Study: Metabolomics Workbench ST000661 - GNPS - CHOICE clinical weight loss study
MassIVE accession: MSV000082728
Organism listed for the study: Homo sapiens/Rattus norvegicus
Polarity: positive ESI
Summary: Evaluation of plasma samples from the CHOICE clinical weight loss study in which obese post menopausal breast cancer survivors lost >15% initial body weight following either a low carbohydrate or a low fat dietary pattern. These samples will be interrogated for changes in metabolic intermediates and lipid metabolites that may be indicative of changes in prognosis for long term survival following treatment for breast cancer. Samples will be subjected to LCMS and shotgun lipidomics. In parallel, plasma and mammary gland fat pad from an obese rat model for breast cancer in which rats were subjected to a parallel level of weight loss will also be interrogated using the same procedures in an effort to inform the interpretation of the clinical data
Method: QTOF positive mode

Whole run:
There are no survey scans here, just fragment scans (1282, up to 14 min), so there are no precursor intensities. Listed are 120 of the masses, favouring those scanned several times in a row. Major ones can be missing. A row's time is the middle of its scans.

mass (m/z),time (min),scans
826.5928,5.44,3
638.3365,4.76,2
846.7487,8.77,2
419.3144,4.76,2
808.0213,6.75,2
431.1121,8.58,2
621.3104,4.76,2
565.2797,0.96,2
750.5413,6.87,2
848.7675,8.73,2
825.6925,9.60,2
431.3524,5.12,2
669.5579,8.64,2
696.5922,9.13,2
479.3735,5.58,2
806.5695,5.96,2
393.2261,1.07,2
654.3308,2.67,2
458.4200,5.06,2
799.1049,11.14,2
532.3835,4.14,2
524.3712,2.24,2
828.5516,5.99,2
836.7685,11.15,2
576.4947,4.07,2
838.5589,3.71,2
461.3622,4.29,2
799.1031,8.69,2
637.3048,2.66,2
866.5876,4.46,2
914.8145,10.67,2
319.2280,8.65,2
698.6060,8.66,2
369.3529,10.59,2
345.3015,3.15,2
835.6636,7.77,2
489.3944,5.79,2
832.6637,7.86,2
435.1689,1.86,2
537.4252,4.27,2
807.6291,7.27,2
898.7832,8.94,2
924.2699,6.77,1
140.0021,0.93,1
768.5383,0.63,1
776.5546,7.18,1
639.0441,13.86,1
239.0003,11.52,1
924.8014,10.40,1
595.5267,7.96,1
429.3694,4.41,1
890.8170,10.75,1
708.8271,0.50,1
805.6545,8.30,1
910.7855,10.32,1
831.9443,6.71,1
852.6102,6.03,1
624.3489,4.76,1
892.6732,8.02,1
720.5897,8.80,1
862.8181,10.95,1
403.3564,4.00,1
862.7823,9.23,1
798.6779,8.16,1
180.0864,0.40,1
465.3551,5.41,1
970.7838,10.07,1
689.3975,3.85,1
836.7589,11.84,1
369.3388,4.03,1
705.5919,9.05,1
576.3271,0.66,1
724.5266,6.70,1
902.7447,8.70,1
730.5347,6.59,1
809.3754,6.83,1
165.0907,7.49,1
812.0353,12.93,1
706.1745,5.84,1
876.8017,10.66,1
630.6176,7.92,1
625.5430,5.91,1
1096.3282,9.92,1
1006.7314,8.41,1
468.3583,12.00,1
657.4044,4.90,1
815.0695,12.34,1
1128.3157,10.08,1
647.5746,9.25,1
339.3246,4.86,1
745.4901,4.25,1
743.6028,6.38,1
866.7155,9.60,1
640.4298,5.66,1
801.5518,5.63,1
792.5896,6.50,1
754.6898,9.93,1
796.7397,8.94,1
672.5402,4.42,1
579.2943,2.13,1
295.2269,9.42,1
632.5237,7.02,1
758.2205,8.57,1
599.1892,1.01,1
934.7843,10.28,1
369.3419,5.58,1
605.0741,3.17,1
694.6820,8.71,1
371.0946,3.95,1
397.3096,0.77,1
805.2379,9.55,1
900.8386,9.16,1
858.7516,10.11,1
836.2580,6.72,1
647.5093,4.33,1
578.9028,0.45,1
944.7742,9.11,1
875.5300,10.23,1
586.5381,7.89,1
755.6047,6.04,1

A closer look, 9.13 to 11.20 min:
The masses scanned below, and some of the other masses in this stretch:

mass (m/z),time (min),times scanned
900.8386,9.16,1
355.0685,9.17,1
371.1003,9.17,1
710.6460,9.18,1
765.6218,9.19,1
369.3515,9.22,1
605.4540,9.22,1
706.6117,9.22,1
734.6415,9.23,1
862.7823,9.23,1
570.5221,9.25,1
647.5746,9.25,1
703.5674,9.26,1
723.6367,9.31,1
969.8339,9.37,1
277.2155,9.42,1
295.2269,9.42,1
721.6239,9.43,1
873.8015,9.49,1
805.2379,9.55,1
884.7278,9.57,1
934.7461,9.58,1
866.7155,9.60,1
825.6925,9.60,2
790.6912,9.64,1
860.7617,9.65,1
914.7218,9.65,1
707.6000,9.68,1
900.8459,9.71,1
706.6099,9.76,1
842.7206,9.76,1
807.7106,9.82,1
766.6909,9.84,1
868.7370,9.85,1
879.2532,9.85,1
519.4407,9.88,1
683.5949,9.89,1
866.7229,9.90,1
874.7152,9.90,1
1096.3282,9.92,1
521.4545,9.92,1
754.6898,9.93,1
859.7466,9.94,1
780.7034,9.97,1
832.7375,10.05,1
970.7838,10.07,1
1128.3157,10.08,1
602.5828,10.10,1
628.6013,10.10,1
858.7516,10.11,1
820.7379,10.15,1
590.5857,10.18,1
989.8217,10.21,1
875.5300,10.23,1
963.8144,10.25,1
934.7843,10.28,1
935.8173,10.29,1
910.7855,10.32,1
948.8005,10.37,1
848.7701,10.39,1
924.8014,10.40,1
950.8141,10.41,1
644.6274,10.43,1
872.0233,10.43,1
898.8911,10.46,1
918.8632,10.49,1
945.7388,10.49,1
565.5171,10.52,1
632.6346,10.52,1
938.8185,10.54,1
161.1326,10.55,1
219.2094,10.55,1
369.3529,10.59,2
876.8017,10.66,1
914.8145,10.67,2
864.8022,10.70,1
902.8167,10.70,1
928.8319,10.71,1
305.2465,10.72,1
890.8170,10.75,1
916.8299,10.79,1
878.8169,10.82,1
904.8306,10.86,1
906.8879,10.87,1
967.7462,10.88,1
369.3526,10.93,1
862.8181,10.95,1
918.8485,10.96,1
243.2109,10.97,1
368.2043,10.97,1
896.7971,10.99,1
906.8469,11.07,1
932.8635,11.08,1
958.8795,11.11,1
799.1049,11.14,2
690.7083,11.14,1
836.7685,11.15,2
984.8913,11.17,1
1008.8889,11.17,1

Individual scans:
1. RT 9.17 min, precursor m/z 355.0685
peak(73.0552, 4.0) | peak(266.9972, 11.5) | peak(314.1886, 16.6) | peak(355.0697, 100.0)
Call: Likely siloxane background ion. A better scan would help confirm this.

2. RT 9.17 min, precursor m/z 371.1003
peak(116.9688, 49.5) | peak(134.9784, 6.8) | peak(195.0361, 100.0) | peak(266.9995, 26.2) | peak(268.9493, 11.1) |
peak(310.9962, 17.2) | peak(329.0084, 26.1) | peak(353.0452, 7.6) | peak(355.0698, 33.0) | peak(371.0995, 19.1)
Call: Likely siloxane background ion. A better scan would help confirm this.

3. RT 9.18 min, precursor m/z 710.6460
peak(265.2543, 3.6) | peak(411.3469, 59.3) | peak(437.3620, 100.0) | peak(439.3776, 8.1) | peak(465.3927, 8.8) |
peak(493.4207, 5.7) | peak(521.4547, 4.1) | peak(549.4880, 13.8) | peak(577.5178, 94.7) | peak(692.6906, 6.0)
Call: Best ion formula, uncertain: C47H84NO3+. The call may need more than this one scan.

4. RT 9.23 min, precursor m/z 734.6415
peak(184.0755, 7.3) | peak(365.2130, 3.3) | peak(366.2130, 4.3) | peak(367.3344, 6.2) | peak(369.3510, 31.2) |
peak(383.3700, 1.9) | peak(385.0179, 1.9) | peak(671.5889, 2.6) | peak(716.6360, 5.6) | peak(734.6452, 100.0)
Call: Composition C49H84NO3+; not identified further. Likely class: Steroids and steroid derivatives.
Assigned peaks:
- 184.0755 C12H10NO+
- 365.2130 C24H29O3+
- 367.3344 C27H43+
- 369.3510 C27H45+
- 383.3700 C28H47+
- 716.6360 C49H82NO2+
- 734.6452 C49H84NO3+ precursor

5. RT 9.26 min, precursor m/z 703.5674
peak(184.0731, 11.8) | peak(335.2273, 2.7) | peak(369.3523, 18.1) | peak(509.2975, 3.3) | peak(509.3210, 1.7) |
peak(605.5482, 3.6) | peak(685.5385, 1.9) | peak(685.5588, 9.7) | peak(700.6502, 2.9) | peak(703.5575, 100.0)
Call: Losses from the precursor: H2O to 685.5588.

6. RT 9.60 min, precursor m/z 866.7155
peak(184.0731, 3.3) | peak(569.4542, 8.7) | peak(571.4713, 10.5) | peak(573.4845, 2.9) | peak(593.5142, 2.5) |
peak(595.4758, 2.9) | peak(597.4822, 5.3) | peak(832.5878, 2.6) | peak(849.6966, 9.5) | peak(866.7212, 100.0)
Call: Losses from the precursor: NH3 to 849.6966.

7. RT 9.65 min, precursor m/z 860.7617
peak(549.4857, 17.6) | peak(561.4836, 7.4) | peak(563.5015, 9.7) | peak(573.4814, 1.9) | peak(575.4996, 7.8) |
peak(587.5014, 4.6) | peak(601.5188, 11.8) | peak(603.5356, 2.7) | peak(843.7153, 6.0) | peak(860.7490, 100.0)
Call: Likely formula C54H98O6 ([M+NH4]+, ion C54H102NO6+). Likely class: Glycerolipids.
Assigned peaks:
- 549.4857 C35H65O4+
- 563.5015 C36H67O4+
- 587.5014 C38H67O4+
- 601.5188 C39H69O4+
- 603.5356 C39H71O4+

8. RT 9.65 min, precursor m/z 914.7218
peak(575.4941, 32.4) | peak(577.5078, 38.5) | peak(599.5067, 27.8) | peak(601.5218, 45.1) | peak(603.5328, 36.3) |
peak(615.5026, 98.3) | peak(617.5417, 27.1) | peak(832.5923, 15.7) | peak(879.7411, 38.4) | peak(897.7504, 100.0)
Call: Best ion formula, uncertain: C59H96NO6+. Likely class: Glycerolipids.
Assigned peaks:
- 575.4941 C36H65NO4+•
- 577.5078 C36H67NO4+•
- 599.5067 C39H67O4+
- 601.5218 C39H69O4+
- 603.5328 C39H71O4+
- 617.5417 C39H71NO4+•

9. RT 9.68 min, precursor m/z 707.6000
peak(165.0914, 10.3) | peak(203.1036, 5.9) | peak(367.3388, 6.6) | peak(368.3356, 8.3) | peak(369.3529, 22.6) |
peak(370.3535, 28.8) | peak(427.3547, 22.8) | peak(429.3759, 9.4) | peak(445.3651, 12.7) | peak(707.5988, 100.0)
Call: No annotation.

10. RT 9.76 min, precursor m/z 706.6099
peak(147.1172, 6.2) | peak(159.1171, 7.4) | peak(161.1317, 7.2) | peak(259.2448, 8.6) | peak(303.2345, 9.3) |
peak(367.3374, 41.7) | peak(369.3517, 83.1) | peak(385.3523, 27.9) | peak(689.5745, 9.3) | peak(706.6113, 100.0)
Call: Lipid CE 20:4;O (C47H76O3, [M+NH4]+); chains and positions are not fixed.
Assigned peaks:
- 147.1172 C11H15+
- 159.1171 C12H15+
- 161.1317 C12H17+
- 303.2345 C20H31O2+
- 367.3374 C27H43+
- 369.3517 C27H45+
- 706.6113 C47H80NO3+ precursor

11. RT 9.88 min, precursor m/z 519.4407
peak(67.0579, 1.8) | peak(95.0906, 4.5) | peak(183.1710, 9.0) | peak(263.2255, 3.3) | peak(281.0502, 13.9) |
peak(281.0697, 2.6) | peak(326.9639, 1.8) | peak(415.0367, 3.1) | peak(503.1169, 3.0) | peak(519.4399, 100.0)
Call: Best ion formula, uncertain: C33H59O4+. Possibly formed in the source.

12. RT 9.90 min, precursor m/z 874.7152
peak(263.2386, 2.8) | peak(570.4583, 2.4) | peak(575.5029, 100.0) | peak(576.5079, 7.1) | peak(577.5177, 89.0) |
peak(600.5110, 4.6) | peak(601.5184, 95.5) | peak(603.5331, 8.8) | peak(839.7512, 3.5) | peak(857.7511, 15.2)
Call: Best ion formula, uncertain: C51H97NNaO8+. This ion alone may not settle the call.

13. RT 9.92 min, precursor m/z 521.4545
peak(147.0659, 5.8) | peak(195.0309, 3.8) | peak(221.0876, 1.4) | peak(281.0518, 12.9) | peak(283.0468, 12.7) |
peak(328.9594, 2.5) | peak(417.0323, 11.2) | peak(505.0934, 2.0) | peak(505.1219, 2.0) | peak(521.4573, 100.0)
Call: Likely siloxane background ion.

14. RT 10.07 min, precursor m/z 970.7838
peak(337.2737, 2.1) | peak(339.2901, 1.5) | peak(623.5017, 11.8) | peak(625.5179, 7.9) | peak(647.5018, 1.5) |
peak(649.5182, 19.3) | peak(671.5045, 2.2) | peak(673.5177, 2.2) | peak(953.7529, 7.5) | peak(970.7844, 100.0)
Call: Composition C63H104NO6+; not identified further. Likely class: Glycerolipids.
Assigned peaks:
- 337.2737 C21H37O3+
- 339.2901 C21H39O3+
- 623.5017 C41H67O4+
- 625.5179 C41H69O4+
- 647.5018 C43H67O4+
- 649.5182 C43H69O4+
- 671.5045 C45H67O4+
- 673.5177 C45H69O4+
- 970.7844 C63H104NO6+ precursor

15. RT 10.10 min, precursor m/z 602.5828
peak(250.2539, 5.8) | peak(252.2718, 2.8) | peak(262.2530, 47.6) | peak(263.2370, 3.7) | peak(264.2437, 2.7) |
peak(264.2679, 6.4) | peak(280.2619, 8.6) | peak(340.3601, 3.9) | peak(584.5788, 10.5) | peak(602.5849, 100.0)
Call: A weak lead: Cer 40:2;O2, C40H77NO3, [M+H-H2O]+.
Assigned peaks:
- 250.2539 C17H32N+
- 262.2530 C18H32N+
- 263.2370 C18H31O+
- 264.2679 C18H34N+
- 340.3601 C22H46NO+
- 584.5788 C40H74NO+
- 602.5849 C40H76NO2+ precursor

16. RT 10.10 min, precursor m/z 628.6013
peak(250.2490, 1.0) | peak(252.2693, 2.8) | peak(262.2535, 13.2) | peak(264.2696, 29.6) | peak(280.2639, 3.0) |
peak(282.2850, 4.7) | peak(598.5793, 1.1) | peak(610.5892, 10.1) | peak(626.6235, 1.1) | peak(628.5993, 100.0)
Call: Cer 42:3;O2, C42H79NO3, [M+H-H2O]+; ceramide by its class-specific fragments.
Assigned peaks:
- 252.2693 C17H34N+
- 262.2535 C18H32N+
- 264.2696 C18H34N+
- 280.2639 C18H34NO+
- 610.5892 C42H76NO+
- 628.5993 C42H78NO2+ precursor

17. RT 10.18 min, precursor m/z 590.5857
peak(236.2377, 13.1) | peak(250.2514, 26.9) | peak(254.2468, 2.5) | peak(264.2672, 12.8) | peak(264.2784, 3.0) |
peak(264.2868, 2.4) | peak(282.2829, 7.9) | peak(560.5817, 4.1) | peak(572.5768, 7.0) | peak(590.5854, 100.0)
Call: Fragments are those of a ceramide. Mass fits Cer 39:1;O2, C39H77NO3, as [M+H-H2O]+.
Assigned peaks:
- 236.2377 C16H30N+
- 254.2468 C16H32NO+
- 560.5817 C38H74NO+
- 572.5768 C39H74NO+
- 590.5854 C39H76NO2+ precursor

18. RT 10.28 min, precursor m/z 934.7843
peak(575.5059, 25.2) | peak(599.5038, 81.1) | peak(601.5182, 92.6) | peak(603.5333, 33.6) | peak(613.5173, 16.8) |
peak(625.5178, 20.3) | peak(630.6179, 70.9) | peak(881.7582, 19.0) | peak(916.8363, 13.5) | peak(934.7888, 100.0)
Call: Composition C60H104NO6+; not identified further. Likely class: Glycerolipids.
Assigned peaks:
- 575.5059 C37H67O4+
- 599.5038 C39H67O4+
- 601.5182 C39H69O4+
- 603.5333 C39H71O4+
- 613.5173 C40H69O4+
- 625.5178 C41H69O4+
- 630.6179 C42H80NO2+
- 881.7582 C57H101O6+
- 934.7888 C60H104NO6+ precursor

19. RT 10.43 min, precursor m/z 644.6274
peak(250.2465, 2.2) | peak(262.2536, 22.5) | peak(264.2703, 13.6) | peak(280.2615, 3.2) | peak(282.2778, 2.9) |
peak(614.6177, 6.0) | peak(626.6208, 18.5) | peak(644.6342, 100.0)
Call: Likely formula C43H83NO3 ([M+H-H2O]+, ion C43H82NO2+).
Assigned peaks:
- 262.2536 C18H32N+
- 264.2703 C18H34N+
- 282.2778 C18H36NO+
- 626.6208 C43H80NO+
- 644.6342 C43H82NO2+ precursor

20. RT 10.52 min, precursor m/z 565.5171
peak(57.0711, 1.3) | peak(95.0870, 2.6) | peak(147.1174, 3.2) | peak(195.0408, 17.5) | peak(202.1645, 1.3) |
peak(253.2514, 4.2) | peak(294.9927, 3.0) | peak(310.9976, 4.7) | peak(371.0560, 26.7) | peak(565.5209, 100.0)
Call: Small ions: 147.1174 C11H15+, 95.0870 C7H11+.

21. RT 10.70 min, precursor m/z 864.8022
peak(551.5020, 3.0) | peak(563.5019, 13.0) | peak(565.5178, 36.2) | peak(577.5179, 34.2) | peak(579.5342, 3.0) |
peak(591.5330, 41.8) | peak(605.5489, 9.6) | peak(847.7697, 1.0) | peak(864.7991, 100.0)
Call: [M+NH4]+ of TG 51:1, C54H102O6 (rule-based lipid annotation).
Assigned peaks:
- 551.5020 C35H67O4+
- 563.5019 C36H67O4+
- 565.5178 C36H69O4+
- 577.5179 C37H69O4+
- 579.5342 C37H71O4+
- 591.5330 C38H71O4+
- 605.5489 C39H73O4+
- 864.7991 C54H106NO6+ precursor

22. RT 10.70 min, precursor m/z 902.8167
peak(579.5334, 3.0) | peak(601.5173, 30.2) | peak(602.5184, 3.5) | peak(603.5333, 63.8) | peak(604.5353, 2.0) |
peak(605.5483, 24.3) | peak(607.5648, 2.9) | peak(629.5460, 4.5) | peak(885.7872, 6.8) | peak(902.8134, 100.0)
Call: Lipid: TG 54:3 (C57H104O6, [M+NH4]+).
Assigned peaks:
- 579.5334 C37H71O4+
- 601.5173 C39H69O4+
- 603.5333 C39H71O4+
- 605.5483 C39H73O4+
- 607.5648 C39H75O4+
- 885.7872 C57H105O6+
- 902.8134 C57H108NO6+ precursor

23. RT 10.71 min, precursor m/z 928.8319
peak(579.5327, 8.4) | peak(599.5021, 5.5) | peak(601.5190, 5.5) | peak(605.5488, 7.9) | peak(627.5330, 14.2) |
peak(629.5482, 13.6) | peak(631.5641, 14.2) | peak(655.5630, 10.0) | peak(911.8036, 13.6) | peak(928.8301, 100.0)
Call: Lipid: TG 56:4 (C59H106O6, [M+NH4]+).
Assigned peaks:
- 579.5327 C37H71O4+
- 599.5021 C39H67O4+
- 601.5190 C39H69O4+
- 605.5488 C39H73O4+
- 627.5330 C41H71O4+
- 629.5482 C41H73O4+
- 631.5641 C41H75O4+
- 655.5630 C43H75O4+
- 911.8036 C59H107O6+
- 928.8301 C59H110NO6+ precursor

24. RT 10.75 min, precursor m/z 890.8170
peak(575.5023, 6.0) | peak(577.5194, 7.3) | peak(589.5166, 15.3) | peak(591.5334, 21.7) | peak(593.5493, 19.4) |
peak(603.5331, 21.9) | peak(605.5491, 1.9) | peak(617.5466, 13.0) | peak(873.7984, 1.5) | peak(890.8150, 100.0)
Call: Lipid: TG 53:2 (C56H104O6, [M+NH4]+).
Assigned peaks:
- 575.5023 C37H67O4+
- 577.5194 C37H69O4+
- 589.5166 C38H69O4+
- 591.5334 C38H71O4+
- 593.5493 C38H73O4+
- 603.5331 C39H71O4+
- 605.5491 C39H73O4+
- 873.7984 C56H105O6+
- 890.8150 C56H108NO6+ precursor

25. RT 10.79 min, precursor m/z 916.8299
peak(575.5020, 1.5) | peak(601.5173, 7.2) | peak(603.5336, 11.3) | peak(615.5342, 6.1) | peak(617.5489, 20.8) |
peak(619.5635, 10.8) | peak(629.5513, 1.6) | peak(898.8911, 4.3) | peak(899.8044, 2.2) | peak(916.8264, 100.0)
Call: Level 3: TG 55:3 | C58H106O6 | [M+NH4]+.
Assigned peaks:
- 575.5020 C37H67O4+
- 601.5173 C39H69O4+
- 603.5336 C39H71O4+
- 615.5342 C40H71O4+
- 617.5489 C40H73O4+
- 619.5635 C40H75O4+
- 629.5513 C41H73O4+
- 899.8044 C58H107O6+
- 916.8264 C58H110NO6+ precursor

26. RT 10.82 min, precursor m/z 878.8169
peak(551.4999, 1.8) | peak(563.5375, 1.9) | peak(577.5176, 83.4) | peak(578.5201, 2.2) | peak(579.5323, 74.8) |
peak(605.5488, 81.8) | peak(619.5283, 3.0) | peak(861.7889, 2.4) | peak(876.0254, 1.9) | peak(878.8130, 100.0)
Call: [M+NH4]+ of TG 52:1, C55H104O6 (rule-based lipid annotation).
Assigned peaks:
- 577.5176 C37H69O4+
- 579.5323 C37H71O4+
- 605.5488 C39H73O4+
- 878.8130 C55H108NO6+ precursor

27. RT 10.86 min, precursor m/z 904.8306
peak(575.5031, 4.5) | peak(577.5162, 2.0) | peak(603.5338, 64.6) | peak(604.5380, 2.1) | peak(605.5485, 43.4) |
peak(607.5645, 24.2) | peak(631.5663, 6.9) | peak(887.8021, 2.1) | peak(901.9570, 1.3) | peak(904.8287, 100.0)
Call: [M+NH4]+ of TG 54:2, C57H106O6 (rule-based lipid annotation).
Assigned peaks:
- 575.5031 C37H67O4+
- 603.5338 C39H71O4+
- 605.5485 C39H73O4+
- 607.5645 C39H75O4+
- 631.5663 C41H75O4+
- 904.8287 C57H110NO6+ precursor

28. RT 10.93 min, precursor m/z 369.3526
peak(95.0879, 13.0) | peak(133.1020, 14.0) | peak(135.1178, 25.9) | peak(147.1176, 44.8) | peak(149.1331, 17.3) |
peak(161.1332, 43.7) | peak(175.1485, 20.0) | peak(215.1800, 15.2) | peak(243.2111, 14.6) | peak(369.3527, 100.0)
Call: Composition C27H45+; not identified further. Likely class: Steroids and steroid derivatives.
Assigned peaks:
- 133.1020 C10H13+
- 135.1178 C10H15+
- 147.1176 C11H15+
- 149.1331 C11H17+
- 161.1332 C12H17+
- 175.1485 C13H19+
- 215.1800 C16H23+
- 243.2111 C18H27+
- 369.3527 C27H45+ precursor

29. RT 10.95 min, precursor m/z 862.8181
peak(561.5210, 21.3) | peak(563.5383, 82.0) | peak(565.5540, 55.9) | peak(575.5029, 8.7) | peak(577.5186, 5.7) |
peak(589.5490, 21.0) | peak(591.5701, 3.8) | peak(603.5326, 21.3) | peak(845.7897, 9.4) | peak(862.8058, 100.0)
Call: [M+NH4]+ of C55H104O5. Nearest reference: TG O-52:2; the fit is partial. Only the total of carbons and double bonds is known. Belongs to ether triacylglycerol.
Assigned peaks:
- 563.5383 C37H71O3+
- 565.5540 C37H73O3+

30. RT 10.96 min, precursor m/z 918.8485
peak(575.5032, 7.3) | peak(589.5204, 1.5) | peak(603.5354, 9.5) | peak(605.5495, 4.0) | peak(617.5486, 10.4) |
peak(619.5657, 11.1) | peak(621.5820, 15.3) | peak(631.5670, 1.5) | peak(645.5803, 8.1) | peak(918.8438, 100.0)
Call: triacylglycerol; TG 55:2; C58H108O6; [M+NH4]+.
Assigned peaks:
- 575.5032 C37H67O4+
- 589.5204 C38H69O4+
- 603.5354 C39H71O4+
- 605.5495 C39H73O4+
- 617.5486 C40H73O4+
- 619.5657 C40H75O4+
- 621.5820 C40H77O4+
- 631.5670 C41H75O4+
- 645.5803 C42H77O4+
- 918.8438 C58H112NO6+ precursor

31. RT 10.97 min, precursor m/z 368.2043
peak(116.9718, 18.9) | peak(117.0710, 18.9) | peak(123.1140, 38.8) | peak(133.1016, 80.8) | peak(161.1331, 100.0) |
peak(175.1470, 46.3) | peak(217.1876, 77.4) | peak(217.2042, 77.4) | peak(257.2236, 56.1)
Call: Small ions: 161.1331 C12H17+, 133.1016 C10H13+, 117.0710 C9H9+.

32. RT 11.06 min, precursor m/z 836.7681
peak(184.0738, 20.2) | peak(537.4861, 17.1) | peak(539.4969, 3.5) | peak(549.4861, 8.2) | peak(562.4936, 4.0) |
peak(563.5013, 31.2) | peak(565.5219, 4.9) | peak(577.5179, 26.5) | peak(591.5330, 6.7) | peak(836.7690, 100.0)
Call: [M+NH4]+ of TG 49:1, C52H98O6 (rule-based lipid annotation).
Assigned peaks:
- 537.4861 C34H65O4+
- 549.4861 C35H65O4+
- 562.4936 C36H66O4+•
- 563.5013 C36H67O4+
- 565.5219 C36H69O4+
- 577.5179 C37H69O4+
- 591.5330 C38H71O4+
- 836.7690 C52H102NO6+ precursor

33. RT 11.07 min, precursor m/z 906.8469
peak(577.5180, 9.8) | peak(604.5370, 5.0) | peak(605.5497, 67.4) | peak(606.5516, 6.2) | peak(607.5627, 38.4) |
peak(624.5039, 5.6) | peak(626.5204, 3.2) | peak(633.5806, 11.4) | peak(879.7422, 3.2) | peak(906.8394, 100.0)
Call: Lipid: TG 54:1 (C57H108O6, [M+NH4]+). Sum composition; the individual chains are not resolved.
Assigned peaks:
- 577.5180 C37H69O4+
- 605.5497 C39H73O4+
- 607.5627 C39H75O4+
- 633.5806 C41H77O4+

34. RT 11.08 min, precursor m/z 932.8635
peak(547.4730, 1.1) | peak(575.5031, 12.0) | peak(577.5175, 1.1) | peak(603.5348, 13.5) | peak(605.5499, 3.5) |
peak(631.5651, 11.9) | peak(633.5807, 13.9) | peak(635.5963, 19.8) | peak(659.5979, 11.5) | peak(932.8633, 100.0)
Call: Level 3: TG 56:2 | C59H110O6 | [M+NH4]+.
Assigned peaks:
- 547.4730 C35H63O4+
- 575.5031 C37H67O4+
- 577.5175 C37H69O4+
- 603.5348 C39H71O4+
- 605.5499 C39H73O4+
- 631.5651 C41H75O4+
- 633.5807 C41H77O4+
- 635.5963 C41H79O4+
- 659.5979 C43H79O4+
- 932.8633 C59H114NO6+ precursor

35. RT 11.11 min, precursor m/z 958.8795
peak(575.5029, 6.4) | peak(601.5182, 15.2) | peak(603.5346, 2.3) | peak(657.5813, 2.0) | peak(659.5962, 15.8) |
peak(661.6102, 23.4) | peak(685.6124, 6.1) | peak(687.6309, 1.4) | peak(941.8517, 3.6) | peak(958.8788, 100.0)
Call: Lipid: TG 58:3 (C61H112O6, [M+NH4]+). Sum composition; the individual chains are not resolved.
Assigned peaks:
- 575.5029 C37H67O4+
- 601.5182 C39H69O4+
- 603.5346 C39H71O4+
- 657.5813 C43H77O4+
- 659.5962 C43H79O4+
- 661.6102 C43H81O4+
- 685.6124 C45H81O4+
- 687.6309 C45H83O4+
- 941.8517 C61H113O6+
- 958.8788 C61H116NO6+ precursor

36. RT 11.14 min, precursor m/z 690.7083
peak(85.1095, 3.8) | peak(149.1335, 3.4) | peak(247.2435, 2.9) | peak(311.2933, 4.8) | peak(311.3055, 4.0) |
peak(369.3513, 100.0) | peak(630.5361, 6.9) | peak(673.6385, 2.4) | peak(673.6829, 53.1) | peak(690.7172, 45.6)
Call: Losses from the precursor: NH3 to 673.6829. Candidate ion formulas, none certain: C46H92NO2+, score 0.85. Top candidate: [M+NH4]+ of C46H88O2. Under C46H92NO2+: peaks explained: 673.6829 C46H89O2+, 369.3513 C27H45+, 311.2933 C20H39O2+.

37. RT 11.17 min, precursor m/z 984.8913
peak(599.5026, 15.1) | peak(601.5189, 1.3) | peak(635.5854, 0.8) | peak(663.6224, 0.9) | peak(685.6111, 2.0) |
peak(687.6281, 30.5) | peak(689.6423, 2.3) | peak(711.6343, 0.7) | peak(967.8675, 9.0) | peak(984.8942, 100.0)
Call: triacylglycerol; TG 60:4; C63H114O6; [M+NH4]+.
Assigned peaks:
- 599.5026 C39H67O4+
- 601.5189 C39H69O4+
- 685.6111 C45H81O4+
- 687.6281 C45H83O4+
- 689.6423 C45H85O4+
- 967.8675 C63H115O6+
- 984.8942 C63H118NO6+ precursor

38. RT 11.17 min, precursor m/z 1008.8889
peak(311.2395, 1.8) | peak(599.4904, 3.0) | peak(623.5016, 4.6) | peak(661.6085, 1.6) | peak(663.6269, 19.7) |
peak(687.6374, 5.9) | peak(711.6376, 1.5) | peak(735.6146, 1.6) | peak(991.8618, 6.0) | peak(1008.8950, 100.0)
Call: Best ion formula, uncertain: C65H118NO6+.
Assigned peaks:
- 311.2395 C22H31O+
- 599.4904 C38H65NO4+•
- 623.5016 C41H67O4+
- 663.6269 C43H83O4+
- 1008.8950 C65H118NO6+ precursor

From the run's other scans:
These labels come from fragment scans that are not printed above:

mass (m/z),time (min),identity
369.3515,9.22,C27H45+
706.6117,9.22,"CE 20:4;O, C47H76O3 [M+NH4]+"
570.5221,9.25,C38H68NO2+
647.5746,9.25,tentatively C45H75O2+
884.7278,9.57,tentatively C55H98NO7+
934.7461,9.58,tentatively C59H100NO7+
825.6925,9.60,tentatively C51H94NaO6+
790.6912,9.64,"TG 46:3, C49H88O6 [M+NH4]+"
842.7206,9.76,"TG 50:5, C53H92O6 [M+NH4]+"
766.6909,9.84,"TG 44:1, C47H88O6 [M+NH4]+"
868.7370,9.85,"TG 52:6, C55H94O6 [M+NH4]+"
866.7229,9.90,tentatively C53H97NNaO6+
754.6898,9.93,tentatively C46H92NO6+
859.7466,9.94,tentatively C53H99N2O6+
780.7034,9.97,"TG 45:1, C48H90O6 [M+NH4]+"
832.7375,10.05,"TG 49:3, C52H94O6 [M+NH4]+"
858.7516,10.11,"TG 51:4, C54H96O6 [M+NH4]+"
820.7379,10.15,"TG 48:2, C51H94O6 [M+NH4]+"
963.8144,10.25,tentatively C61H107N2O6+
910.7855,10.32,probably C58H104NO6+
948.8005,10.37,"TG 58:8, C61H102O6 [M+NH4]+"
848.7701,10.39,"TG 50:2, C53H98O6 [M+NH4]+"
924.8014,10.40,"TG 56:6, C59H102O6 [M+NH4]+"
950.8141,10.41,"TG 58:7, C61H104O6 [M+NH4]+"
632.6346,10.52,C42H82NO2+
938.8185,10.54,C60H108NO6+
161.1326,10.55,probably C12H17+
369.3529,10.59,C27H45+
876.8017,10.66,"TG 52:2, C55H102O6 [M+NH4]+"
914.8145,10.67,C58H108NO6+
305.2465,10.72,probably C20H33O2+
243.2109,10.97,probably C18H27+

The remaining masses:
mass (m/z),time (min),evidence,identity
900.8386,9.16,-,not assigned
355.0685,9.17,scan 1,probably a siloxane background ion
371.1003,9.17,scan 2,probably a siloxane background ion
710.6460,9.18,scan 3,tentatively C47H84NO3+
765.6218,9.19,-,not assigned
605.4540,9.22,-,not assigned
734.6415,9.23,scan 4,C49H84NO3+
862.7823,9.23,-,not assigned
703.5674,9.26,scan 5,not assigned
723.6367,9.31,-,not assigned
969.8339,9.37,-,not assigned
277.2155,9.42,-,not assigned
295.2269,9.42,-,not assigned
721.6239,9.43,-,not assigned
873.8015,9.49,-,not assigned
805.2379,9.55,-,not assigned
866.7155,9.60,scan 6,not assigned
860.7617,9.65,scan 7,probably C54H98O6 [M+NH4]+
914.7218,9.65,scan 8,tentatively C59H96NO6+
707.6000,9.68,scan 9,not assigned
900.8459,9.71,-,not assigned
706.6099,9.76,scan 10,"CE 20:4;O, C47H76O3 [M+NH4]+"
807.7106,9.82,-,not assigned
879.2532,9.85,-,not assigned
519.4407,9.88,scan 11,tentatively C33H59O4+
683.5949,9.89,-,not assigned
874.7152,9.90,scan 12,tentatively C51H97NNaO8+
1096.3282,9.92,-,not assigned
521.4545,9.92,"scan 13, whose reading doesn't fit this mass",not assigned
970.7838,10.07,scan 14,C63H104NO6+
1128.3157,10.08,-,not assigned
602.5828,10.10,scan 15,"tentatively Cer 40:2;O2, C40H77NO3 [M+H-H2O]+"
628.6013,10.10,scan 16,"Cer 42:3;O2, C42H79NO3 [M+H-H2O]+"
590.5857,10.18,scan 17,"Cer 39:1;O2, C39H77NO3 [M+H-H2O]+"
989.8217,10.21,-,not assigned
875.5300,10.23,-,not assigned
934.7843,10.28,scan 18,C60H104NO6+
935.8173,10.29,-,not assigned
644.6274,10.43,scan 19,probably C43H83NO3 [M+H-H2O]+
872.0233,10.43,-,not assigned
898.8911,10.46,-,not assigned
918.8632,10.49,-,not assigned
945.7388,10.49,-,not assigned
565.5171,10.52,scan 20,not assigned
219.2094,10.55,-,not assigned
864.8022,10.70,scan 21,"TG 51:1, C54H102O6 [M+NH4]+"
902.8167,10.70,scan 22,"TG 54:3, C57H104O6 [M+NH4]+"
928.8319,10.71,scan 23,"TG 56:4, C59H106O6 [M+NH4]+"
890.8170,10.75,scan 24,"TG 53:2, C56H104O6 [M+NH4]+"
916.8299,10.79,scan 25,"TG 55:3, C58H106O6 [M+NH4]+"
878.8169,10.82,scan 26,"TG 52:1, C55H104O6 [M+NH4]+"
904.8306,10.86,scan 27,"TG 54:2, C57H106O6 [M+NH4]+"
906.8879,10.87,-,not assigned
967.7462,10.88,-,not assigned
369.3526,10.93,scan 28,C27H45+
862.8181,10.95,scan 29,"tentatively TG O-52:2 or an isomer, C55H104O5 [M+NH4]+"
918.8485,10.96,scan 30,"TG 55:2, C58H108O6 [M+NH4]+"
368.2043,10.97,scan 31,not assigned
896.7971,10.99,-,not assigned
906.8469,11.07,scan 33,"TG 54:1, C57H108O6 [M+NH4]+"
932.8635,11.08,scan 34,"TG 56:2, C59H110O6 [M+NH4]+"
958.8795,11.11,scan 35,"TG 58:3, C61H112O6 [M+NH4]+"
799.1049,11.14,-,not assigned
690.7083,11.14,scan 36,not assigned
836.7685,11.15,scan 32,"TG 49:1, C52H98O6 [M+NH4]+"
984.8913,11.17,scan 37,"TG 60:4, C63H114O6 [M+NH4]+"
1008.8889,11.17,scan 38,tentatively C65H118NO6+